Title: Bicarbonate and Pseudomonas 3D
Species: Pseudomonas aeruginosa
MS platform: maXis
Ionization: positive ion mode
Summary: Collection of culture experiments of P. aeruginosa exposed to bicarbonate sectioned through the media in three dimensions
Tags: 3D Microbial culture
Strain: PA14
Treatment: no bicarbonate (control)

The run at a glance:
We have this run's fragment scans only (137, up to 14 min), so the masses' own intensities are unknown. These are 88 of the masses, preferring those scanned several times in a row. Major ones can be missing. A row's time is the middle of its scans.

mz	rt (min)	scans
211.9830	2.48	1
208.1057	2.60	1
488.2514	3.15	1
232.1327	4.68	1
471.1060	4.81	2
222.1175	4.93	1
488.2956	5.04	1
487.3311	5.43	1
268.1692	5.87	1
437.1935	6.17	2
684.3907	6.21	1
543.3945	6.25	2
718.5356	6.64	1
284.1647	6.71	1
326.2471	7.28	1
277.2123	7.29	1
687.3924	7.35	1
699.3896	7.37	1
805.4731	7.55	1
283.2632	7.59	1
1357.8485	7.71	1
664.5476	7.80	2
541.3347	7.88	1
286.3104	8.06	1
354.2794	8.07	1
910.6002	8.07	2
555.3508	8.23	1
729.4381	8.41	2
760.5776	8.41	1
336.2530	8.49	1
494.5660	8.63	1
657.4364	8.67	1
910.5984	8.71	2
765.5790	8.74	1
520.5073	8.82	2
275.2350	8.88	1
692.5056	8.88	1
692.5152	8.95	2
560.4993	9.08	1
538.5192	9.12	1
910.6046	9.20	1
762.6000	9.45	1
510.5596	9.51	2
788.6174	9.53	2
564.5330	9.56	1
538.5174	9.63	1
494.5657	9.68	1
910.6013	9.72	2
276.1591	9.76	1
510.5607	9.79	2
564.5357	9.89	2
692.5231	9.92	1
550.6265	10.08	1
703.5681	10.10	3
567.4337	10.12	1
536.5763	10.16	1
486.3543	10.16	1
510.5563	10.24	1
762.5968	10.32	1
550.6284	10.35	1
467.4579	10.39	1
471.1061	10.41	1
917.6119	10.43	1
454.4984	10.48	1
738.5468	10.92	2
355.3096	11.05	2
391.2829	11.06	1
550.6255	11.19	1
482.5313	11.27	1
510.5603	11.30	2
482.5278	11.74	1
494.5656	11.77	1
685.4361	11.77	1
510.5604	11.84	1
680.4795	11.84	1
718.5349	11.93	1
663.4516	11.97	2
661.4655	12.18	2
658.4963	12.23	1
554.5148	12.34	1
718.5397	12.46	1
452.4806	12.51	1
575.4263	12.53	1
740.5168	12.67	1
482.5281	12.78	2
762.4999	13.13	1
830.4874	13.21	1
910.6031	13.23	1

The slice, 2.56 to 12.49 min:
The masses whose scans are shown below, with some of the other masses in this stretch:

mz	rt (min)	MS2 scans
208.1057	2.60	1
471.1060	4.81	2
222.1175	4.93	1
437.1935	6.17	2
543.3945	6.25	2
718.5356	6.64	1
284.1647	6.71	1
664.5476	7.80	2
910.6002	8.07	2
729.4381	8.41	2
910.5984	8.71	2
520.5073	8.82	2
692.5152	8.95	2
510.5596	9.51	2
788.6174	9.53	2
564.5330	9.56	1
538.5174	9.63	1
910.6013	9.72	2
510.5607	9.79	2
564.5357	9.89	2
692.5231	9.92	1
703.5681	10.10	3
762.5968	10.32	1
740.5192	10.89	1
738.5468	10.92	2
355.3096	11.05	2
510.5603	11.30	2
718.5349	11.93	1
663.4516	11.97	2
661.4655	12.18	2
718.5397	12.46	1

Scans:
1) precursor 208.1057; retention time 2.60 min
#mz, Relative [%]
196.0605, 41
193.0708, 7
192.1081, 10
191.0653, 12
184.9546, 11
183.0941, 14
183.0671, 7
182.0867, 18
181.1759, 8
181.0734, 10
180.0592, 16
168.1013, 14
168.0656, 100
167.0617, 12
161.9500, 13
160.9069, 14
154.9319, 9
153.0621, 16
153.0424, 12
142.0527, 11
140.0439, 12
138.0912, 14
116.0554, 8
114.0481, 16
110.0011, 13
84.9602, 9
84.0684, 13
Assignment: Mass differences fit C5H8 to 140.0439. Fragments with one fitting formula: 140.0439 C5H6N3O2+.

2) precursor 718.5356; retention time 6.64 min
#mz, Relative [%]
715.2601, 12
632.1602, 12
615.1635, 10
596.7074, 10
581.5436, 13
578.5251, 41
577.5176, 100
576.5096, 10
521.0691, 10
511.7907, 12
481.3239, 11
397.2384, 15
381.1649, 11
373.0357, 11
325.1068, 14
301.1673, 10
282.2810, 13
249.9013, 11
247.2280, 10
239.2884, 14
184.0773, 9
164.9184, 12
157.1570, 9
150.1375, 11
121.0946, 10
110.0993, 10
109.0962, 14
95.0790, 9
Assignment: Ion formula probably C39H77NO8P+.

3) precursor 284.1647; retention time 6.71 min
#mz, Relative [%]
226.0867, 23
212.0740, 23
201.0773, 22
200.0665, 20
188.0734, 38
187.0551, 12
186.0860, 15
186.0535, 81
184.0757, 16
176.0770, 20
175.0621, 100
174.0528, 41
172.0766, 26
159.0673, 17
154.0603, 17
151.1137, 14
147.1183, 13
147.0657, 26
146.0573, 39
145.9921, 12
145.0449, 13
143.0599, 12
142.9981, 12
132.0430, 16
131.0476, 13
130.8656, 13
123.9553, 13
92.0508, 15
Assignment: The ion is C18H22NO2+. Much of the strong signal is not assigned to this ion.

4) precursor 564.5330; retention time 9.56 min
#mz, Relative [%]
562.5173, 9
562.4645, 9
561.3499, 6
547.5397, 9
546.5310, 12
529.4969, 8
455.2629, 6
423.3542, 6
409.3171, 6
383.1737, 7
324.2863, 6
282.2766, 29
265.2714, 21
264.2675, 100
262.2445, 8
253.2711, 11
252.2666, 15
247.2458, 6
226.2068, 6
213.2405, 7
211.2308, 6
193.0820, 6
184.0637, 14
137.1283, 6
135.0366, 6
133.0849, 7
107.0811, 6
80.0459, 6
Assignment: [M+H]+ of Cer 18:1;O2/18:1, C36H69NO3 (rule-based lipid annotation). Double-bond positions are not determined.
Fragment ions: 252.2666 C17H34N+; 264.2675 C18H34N+; 282.2766 C18H36NO+; 529.4969 C36H65O2+

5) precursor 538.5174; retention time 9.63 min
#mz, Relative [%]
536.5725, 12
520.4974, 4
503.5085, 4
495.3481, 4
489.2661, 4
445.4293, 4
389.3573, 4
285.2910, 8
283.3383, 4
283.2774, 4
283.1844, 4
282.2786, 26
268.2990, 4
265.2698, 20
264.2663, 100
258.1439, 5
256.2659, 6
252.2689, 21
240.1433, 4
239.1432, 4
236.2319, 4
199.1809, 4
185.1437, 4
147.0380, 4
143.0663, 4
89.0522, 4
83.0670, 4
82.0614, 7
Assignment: Fragments are those of a ceramide. Mass fits Cer 18:1;O2/16:0, C34H67NO3, as [M+H]+. Double-bond positions are not determined.
Fragment ions: 252.2689 C17H34N+; 264.2663 C18H34N+; 282.2786 C18H36NO+

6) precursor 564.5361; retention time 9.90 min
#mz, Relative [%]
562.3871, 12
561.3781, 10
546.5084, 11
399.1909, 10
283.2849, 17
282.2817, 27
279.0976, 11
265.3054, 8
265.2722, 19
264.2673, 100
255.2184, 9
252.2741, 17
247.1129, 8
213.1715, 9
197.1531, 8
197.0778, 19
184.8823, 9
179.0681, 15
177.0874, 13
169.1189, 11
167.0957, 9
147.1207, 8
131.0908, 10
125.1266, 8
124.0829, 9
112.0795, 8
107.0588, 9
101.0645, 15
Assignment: Fragments are those of a ceramide. Mass fits Cer 18:1;O2/18:1, C36H69NO3, as [M+H]+.
Fragment ions: 197.1531 C12H21O2+; 264.2673 C18H34N+

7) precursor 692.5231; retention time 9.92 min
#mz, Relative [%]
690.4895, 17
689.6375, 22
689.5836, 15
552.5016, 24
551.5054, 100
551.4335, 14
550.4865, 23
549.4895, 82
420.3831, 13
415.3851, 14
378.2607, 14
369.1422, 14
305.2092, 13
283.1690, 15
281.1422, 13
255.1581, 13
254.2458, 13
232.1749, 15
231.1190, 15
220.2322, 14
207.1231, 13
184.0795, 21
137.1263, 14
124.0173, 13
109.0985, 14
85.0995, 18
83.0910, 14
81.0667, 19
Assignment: phosphatidylethanolamine; PE 32:0; C37H74NO8P; [M+H]+.
Fragment ions: 207.1231 C9H19O5+; 254.2458 C16H32NO+; 255.1581 C14H23O4+; 283.1690 C19H23O2+; 305.2092 C19H29O3+; 420.3831 C27H50NO2+; 549.4895 C35H65O4+; 551.5054 C35H67O4+

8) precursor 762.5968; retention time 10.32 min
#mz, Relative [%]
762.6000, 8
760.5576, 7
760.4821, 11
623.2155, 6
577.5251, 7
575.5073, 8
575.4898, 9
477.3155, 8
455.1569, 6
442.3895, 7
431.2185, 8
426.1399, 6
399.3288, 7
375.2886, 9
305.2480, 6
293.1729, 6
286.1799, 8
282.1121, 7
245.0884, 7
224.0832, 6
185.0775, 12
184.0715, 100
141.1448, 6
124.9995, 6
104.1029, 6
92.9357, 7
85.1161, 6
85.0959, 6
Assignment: phosphatidylcholine; PC 34:0; C42H84NO8P; [M+H]+.
Fragment ions: 124.9995 C2H6O4P+; 286.1799 C18H24NO2+; 293.1729 C17H25O4+; 305.2480 C20H33O2+; 375.2886 C24H39O3+; 442.3895 C26H52NO4+; 762.6000 precursor

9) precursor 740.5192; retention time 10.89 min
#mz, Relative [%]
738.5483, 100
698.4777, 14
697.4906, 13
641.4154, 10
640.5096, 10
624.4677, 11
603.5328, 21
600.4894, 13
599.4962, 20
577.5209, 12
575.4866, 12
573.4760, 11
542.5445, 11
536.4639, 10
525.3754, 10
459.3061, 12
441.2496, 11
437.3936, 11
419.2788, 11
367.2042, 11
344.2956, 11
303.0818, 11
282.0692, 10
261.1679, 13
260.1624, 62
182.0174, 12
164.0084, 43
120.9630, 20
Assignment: Ion formula probably C39H76NNaO8P+. Estimated probability 0.57.
Fragment ions: 164.0084 C2H8NNaO4P+; 182.0174 C2H10NNaO5P+; 344.2956 C23H38NO+; 437.3936 C26H54NaO3+; 577.5209 C37H69O4+; 599.4962 C37H68NaO4+; 603.5328 C37H72NaO4+; 624.4677 C34H68NNaO5P+; 641.4154 C33H63NaO8P+

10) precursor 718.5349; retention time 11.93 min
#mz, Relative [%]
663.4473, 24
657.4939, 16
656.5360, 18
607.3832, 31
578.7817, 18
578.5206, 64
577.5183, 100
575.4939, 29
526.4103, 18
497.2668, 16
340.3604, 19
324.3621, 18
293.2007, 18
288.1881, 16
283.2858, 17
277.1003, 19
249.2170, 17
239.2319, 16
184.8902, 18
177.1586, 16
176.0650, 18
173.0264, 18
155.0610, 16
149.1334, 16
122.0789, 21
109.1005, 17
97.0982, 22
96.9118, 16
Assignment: Level 3: PE 34:1 | C39H76NO8P | [M+H]+. Sum composition; the individual chains are not resolved.
Fragment ions: 109.1005 C8H13+; 149.1334 C11H17+; 324.3621 C22H46N+; 577.5183 C37H69O4+; 656.5360 C38H75NO5P+

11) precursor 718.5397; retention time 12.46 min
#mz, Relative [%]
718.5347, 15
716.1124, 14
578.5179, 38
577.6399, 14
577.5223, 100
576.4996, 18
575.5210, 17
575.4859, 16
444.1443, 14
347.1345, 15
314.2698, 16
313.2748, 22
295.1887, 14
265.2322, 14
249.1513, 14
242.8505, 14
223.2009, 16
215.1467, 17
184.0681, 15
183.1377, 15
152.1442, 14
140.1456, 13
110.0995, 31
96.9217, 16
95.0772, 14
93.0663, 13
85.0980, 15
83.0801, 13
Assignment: Ion formula probably C39H77NO8P+.

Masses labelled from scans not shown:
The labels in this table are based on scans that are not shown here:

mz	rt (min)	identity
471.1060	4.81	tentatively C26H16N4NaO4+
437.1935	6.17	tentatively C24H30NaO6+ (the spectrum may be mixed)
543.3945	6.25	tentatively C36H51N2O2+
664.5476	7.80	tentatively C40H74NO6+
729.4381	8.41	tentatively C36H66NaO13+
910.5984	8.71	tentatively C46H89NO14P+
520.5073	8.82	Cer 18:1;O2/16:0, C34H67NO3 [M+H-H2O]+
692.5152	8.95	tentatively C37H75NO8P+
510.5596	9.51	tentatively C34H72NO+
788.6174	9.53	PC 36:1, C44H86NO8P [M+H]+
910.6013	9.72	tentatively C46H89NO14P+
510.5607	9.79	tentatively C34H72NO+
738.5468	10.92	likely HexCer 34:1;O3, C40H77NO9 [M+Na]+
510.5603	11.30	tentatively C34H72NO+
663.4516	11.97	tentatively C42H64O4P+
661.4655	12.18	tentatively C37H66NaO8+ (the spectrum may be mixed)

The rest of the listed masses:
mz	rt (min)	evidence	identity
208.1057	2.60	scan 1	unlabelled
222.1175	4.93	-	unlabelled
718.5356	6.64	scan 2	tentatively C39H77NO8P+
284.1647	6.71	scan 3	probably C18H22NO2+ (the spectrum may be mixed)
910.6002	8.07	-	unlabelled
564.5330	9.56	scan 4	Cer 18:1;O2/18:1, C36H69NO3 [M+H]+
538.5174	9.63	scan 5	Cer 18:1;O2/16:0, C34H67NO3 [M+H]+
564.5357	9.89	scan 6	Cer 18:1;O2/18:1, C36H69NO3 [M+H]+
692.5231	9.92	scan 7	PE 32:0, C37H74NO8P [M+H]+
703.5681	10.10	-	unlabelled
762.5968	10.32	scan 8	PC 34:0, C42H84NO8P [M+H]+
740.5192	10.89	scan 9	tentatively C39H76NNaO8P+
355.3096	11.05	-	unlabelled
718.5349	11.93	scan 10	PE 34:1, C39H76NO8P [M+H]+
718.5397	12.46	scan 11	tentatively C39H77NO8P+